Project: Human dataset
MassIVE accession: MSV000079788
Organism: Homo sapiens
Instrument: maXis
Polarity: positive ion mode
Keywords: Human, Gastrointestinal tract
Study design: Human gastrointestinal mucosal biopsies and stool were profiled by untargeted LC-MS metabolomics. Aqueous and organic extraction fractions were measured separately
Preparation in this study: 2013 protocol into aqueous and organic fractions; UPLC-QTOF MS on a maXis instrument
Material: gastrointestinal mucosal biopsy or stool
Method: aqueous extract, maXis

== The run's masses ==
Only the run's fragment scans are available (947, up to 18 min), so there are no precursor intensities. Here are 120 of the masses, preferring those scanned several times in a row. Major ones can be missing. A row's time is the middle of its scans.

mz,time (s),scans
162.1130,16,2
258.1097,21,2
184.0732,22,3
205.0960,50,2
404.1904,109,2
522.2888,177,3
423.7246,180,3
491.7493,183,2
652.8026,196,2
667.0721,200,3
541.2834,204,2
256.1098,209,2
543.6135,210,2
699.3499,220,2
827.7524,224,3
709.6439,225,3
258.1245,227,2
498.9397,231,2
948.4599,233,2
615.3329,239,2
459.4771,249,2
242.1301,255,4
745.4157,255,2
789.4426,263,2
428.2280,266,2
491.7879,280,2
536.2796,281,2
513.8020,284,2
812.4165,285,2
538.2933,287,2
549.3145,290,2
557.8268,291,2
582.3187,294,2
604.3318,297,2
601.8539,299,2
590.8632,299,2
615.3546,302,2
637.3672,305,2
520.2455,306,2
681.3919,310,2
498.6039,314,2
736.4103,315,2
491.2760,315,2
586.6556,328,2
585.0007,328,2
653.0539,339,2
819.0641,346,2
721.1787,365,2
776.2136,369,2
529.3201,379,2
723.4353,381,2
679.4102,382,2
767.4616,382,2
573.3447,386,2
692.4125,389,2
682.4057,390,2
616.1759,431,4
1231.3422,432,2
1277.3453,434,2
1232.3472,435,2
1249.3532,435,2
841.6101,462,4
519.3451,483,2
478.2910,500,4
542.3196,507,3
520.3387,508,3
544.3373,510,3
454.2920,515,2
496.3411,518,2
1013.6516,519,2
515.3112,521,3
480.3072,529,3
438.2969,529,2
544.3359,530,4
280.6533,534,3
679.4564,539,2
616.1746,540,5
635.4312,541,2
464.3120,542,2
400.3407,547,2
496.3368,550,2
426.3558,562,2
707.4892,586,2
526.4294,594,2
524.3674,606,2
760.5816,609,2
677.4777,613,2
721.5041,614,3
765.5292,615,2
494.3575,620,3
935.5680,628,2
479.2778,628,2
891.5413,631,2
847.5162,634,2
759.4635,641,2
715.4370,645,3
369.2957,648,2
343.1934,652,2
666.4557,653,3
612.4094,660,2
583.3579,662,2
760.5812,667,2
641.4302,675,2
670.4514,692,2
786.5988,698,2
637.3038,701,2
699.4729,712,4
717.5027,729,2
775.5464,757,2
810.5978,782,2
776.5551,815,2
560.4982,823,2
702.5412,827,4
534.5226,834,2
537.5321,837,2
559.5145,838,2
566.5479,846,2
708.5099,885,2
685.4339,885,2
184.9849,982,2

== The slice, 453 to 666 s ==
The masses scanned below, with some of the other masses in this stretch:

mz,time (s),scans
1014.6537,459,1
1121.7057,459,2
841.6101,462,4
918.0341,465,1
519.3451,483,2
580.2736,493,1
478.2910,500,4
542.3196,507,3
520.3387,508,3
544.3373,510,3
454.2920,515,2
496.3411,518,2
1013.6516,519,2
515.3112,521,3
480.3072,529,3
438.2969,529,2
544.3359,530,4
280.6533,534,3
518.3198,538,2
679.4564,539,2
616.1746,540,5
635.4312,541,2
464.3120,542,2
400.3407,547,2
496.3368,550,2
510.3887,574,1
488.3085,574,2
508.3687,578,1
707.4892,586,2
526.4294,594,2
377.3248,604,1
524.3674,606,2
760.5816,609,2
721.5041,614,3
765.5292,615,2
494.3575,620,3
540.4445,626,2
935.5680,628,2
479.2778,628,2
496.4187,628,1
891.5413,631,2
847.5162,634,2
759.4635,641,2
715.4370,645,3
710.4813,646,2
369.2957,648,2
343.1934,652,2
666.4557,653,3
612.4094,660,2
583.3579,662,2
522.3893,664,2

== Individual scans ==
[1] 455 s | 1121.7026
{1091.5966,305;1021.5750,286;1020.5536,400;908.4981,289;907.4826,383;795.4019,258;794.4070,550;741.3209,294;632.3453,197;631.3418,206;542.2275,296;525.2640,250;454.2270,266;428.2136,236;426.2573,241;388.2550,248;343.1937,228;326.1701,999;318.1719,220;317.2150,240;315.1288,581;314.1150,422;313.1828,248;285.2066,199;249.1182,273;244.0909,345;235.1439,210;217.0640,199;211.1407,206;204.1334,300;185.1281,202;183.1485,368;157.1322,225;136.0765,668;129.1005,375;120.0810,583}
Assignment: Low-mass fragments fit 120.0810 C8H10N+. Possible markers: 120.0810 (phenylalanine immonium). No confident formula. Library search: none.

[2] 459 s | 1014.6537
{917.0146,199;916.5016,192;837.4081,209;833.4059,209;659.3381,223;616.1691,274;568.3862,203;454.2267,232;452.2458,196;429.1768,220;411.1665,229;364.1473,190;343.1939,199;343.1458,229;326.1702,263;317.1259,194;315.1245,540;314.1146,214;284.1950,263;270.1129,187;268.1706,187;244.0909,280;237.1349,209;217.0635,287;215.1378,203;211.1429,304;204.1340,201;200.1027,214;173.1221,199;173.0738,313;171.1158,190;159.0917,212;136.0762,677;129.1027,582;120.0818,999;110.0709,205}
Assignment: Low-mass fragments fit 120.0818 C8H10N+. Possible markers: 120.0818 (phenylalanine immonium). No confident formula. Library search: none.

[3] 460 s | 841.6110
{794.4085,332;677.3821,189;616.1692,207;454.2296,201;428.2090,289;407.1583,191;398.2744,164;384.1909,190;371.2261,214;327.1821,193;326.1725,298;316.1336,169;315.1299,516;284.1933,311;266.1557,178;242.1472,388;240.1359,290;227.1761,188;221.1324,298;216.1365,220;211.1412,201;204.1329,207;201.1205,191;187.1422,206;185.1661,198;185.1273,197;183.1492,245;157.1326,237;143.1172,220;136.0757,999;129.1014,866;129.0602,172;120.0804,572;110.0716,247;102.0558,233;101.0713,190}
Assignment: Low-mass fragments fit 102.0558 C4H8NO2+, 101.0713 C4H9N2O+. No confident formula. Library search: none.

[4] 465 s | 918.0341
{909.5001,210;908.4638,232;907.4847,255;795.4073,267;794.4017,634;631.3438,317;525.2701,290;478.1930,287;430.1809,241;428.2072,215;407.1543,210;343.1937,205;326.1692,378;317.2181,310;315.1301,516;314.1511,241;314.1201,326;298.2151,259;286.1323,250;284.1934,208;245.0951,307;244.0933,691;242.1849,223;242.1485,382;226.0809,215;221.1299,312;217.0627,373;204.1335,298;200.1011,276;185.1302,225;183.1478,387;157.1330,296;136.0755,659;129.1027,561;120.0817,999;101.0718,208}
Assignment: Low-mass fragments fit 120.0817 C8H10N+, 101.0718 C4H9N2O+. Possible markers: 120.0817 (phenylalanine immonium). No confident formula. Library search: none.

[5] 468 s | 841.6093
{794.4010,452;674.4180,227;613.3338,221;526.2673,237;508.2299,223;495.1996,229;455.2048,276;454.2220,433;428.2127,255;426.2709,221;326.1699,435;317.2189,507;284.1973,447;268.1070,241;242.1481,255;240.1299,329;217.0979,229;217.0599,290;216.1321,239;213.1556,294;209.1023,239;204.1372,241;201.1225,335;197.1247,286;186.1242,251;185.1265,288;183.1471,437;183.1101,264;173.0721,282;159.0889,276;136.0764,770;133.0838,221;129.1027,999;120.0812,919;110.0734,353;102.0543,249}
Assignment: Low-mass fragments fit 120.0812 C8H10N+, 102.0543 C4H8NO2+. Possible markers: 120.0812 (phenylalanine immonium). No confident formula. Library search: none.

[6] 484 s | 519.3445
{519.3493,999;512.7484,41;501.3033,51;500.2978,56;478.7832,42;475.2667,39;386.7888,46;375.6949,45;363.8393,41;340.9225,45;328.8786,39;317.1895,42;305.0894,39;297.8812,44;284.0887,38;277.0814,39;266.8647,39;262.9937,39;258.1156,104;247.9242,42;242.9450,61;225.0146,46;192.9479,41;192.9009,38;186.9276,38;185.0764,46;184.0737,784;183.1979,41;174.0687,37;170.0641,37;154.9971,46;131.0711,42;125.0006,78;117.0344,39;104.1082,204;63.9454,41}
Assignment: Low-mass fragments fit 104.1082 C5H14NO+. Possible markers: 104.1082 (choline). Formula candidates: C26H51N2O6S+, score 0.14. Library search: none.

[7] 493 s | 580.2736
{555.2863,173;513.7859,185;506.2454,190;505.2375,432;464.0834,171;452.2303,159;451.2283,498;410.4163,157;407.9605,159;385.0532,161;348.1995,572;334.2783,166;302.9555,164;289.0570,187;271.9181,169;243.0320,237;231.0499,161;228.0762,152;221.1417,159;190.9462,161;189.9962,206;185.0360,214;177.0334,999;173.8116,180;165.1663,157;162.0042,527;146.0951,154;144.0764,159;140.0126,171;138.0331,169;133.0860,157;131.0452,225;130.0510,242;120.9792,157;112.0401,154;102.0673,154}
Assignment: Best ion formula, uncertain: C25H46N3O8S2+. A better scan would help confirm this.
Peak assignments: m/z 102.0673 C3H8N3O+; m/z 112.0401 C5H6NO2+; m/z 120.9792 C3H5OS2+; m/z 130.0510 C5H8NO3+; m/z 131.0452 C4H7N2O3+; m/z 133.0860 C6H13O3+; m/z 144.0764 C5H10N3O2+; m/z 190.9462 C5H3O4S2+; m/z 228.0762 C12H10N3O2+; m/z 289.0570 C12H17O4S2+; m/z 334.2783 C18H40NO2S+; m/z 348.1995 C20H30NO2S+; m/z 505.2375 C23H41N2O6S2+ (C2H5NO2 lost)

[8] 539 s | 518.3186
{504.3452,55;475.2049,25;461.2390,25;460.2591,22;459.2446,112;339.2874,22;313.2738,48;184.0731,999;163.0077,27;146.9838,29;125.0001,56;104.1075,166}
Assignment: Composition C24H50NNaO7P+; not identified further.
Peak assignments: m/z 104.1075 C5H14NO+; m/z 313.2738 C19H37O3+

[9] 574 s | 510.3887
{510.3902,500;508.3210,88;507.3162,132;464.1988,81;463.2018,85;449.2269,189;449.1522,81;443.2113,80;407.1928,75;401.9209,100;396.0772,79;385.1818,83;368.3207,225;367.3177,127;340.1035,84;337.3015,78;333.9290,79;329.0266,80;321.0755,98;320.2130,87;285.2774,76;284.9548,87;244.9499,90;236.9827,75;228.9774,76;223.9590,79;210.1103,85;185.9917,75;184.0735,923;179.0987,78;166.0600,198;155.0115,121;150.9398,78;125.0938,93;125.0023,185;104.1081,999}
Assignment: Likely formula C26H56NO6P ([M+H]+, ion C26H57NO6P+). Class: Glycerophospholipids.
Peak assignments: m/z 104.1081 C5H14NO+; m/z 155.0115 C3H8O5P+; m/z 184.0735 C5H15NO4P+; m/z 285.2774 C18H37O2+; m/z 510.3902 precursor

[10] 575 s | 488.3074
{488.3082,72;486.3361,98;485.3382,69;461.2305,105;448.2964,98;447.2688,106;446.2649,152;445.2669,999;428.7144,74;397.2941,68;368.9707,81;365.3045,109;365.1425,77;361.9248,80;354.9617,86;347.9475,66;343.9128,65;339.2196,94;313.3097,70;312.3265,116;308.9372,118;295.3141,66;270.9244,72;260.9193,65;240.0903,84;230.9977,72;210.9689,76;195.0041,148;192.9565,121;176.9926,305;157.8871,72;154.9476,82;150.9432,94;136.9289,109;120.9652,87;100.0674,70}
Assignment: Probably LPE O-18:1, C23H48NO6P, as [M+Na]+. A better scan would help confirm this.
Peak assignments: m/z 176.9926 C3H7NaO5P+; m/z 312.3265 C20H42NO+; m/z 313.3097 C20H41O2+; m/z 365.3045 C21H42NaO3+; m/z 445.2669 C21H43NaO6P+ (C2H5N lost); m/z 446.2649 C20H42NNaO6P+ (C3H6 lost); m/z 488.3082 precursor

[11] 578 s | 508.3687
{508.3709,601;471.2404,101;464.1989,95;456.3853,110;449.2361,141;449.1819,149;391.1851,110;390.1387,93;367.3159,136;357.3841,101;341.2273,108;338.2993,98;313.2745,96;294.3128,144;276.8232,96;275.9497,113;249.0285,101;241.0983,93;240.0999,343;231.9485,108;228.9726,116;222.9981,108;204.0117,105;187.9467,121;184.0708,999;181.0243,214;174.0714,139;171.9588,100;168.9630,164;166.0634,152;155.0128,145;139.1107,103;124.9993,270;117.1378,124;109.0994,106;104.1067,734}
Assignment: Low-mass fragments fit 117.1378 C6H17N2+, 104.1067 C5H14NO+. Possible markers: 104.1067 (choline). No confident formula. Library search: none.

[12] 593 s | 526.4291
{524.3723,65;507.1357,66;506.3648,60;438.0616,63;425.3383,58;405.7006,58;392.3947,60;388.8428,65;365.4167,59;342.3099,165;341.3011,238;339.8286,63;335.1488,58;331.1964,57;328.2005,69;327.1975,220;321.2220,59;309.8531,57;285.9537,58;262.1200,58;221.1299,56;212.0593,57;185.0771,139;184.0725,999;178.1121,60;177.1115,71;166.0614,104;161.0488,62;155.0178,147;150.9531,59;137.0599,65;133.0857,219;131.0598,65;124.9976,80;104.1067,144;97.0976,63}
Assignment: Low-mass fragments fit 104.1067 C5H14NO+. No confident formula. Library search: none.

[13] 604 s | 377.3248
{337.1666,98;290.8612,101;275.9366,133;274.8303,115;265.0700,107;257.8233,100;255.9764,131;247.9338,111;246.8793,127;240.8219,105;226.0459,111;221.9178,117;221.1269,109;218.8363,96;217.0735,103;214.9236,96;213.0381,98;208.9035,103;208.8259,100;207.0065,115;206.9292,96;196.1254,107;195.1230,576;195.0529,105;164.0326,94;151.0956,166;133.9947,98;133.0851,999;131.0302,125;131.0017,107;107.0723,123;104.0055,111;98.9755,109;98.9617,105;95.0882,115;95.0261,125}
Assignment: Best ion formula, uncertain: C21H45O5+. Some main peaks are unassigned, so the spectrum may be mixed.

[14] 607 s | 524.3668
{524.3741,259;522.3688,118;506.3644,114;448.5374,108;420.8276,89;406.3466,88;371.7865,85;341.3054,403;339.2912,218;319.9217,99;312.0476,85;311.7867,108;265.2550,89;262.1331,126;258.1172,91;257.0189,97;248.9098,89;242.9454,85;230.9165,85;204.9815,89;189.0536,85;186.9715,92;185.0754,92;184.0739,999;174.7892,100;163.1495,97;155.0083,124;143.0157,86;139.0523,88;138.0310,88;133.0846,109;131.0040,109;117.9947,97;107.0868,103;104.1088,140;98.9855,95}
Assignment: Best ion formula, uncertain: C26H55NO7P+.
Peak assignments: m/z 98.9855 H4O4P+; m/z 107.0868 C8H11+; m/z 138.0310 C3H9NO3P+; m/z 139.0523 C4H12O3P+; m/z 163.1495 C12H19+; m/z 184.0739 C5H15NO4P+; m/z 265.2550 C18H33O+; m/z 339.2912 C21H39O3+; m/z 341.3054 C21H41O3+; m/z 406.3466 C22H49NO3P+; m/z 506.3644 C26H53NO6P+ (H2O lost)

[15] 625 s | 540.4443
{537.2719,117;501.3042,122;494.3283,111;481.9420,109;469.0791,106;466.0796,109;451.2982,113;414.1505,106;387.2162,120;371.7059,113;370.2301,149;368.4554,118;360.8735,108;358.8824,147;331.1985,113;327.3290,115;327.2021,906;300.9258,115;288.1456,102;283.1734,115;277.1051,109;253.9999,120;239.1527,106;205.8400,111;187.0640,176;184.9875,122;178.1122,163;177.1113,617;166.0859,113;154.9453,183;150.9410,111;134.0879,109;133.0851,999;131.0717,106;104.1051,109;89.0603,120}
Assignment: Likely formula C28H58O8 ([M+NH4]+, ion C28H62NO8+).

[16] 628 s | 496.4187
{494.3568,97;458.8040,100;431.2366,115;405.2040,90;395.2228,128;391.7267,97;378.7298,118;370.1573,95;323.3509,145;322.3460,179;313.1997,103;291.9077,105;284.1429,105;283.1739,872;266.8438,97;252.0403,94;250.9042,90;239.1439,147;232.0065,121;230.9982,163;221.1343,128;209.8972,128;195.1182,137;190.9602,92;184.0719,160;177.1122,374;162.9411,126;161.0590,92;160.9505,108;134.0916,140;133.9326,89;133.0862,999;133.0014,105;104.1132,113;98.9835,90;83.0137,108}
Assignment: Best ion formula, uncertain: C26H58NO7+.

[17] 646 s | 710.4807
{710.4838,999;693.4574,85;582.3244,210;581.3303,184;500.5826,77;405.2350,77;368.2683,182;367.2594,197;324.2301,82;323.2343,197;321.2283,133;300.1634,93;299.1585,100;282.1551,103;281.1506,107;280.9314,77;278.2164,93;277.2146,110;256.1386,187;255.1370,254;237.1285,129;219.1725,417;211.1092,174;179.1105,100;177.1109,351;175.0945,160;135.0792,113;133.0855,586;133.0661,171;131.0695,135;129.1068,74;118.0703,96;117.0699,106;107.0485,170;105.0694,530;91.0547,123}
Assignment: Precursor loses NH3 to 693.4574. Low-mass fragments fit 117.0699 C9H9+, 91.0547 C7H7+. Possible markers: 91.0547 (benzyl or tropylium). No confident formula. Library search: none.

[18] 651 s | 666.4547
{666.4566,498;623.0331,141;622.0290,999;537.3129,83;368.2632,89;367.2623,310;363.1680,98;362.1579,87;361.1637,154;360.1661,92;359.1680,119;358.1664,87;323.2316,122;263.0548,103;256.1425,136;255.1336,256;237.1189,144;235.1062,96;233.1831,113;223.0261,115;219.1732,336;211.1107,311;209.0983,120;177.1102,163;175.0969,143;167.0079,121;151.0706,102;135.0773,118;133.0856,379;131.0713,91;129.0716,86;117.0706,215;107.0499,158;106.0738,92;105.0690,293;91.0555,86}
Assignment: Low-mass fragments fit 117.0706 C9H9+, 91.0555 C7H7+. No confident formula. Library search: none.

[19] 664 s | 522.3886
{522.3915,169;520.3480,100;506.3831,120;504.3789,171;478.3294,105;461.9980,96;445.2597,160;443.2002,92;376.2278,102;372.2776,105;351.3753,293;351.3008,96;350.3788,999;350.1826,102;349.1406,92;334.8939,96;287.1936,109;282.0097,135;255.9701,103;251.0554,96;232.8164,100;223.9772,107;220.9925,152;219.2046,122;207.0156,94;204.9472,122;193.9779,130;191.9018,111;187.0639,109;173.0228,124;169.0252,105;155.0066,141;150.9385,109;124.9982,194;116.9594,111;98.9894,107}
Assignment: Composition C27H57NO6P+; not identified further. A better scan would help confirm this.

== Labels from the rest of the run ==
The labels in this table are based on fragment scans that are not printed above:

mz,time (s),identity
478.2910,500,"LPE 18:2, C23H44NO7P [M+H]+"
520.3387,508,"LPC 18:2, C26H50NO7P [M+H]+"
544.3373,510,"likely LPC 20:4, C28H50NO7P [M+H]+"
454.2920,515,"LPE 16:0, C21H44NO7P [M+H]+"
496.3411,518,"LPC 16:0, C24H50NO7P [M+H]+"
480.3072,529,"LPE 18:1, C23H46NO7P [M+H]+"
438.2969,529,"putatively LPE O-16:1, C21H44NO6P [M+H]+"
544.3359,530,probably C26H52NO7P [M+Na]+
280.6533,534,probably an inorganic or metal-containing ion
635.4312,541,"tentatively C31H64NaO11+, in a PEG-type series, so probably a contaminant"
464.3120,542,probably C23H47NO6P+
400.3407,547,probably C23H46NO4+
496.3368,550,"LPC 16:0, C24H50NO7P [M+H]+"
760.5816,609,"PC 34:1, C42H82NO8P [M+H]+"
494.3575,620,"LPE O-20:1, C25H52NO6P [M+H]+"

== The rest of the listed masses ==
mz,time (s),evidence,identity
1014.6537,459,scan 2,unknown
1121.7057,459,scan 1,unknown
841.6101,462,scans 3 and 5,unknown
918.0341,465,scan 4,unknown
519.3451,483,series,"probably a PEG-type polymer or detergent, one of a series with steps of C2H4O"
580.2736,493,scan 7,tentatively C25H46N3O8S2+
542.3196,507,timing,probably [M+Na]+ of the molecule that gives 520.3387 (LPC 18:2)
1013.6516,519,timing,probably [2M+Na]+ of the molecule that gives 496.3411 (LPC 16:0)
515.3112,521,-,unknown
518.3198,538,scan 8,C24H50NNaO7P+
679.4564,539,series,"probably a PEG-type polymer or detergent, one of a series with steps of C2H4O"
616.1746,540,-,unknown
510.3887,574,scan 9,probably C26H56NO6P [M+H]+
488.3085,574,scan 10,"likely LPE O-18:1, C23H48NO6P [M+Na]+"
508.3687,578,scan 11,unknown
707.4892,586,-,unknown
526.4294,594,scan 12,unknown
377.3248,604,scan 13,tentatively C21H45O5+ (the spectrum may be mixed)
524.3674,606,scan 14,tentatively C26H55NO7P+
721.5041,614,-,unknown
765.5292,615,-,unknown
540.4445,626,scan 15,probably C28H58O8 [M+NH4]+
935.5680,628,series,"probably a PEG-type polymer or detergent, one of a series with steps of C2H4O"
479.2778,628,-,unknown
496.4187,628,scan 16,tentatively C26H58NO7+
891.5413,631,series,"probably a PEG-type polymer or detergent, one of a series with steps of C2H4O"
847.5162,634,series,"probably a PEG-type polymer or detergent, one of a series with steps of C2H4O"
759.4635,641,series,"probably a PEG-type polymer or detergent, one of a series with steps of C2H4O"
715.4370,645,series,"probably a PEG-type polymer or detergent, one of a series with steps of C2H4O"
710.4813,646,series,"probably a PEG-type polymer or detergent, one of a series with steps of C2H4O"
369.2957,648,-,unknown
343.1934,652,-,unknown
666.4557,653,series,"probably a PEG-type polymer or detergent, one of a series with steps of C2H4O"
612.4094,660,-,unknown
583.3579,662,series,"probably a PEG-type polymer or detergent, one of a series with steps of C2H4O"
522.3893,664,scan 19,probably C27H57NO6P+

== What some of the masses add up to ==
- At 508 s, 2 masses probably come from one molecule, LPC 18:2 (C26H50NO7P): 520.3387 [M+H]+ and 542.3196 [M+Na]+.
- At 518 s, 2 masses probably come from one molecule, LPC 16:0 (C24H50NO7P): 496.3411 [M+H]+ and 1013.6516 [2M+Na]+.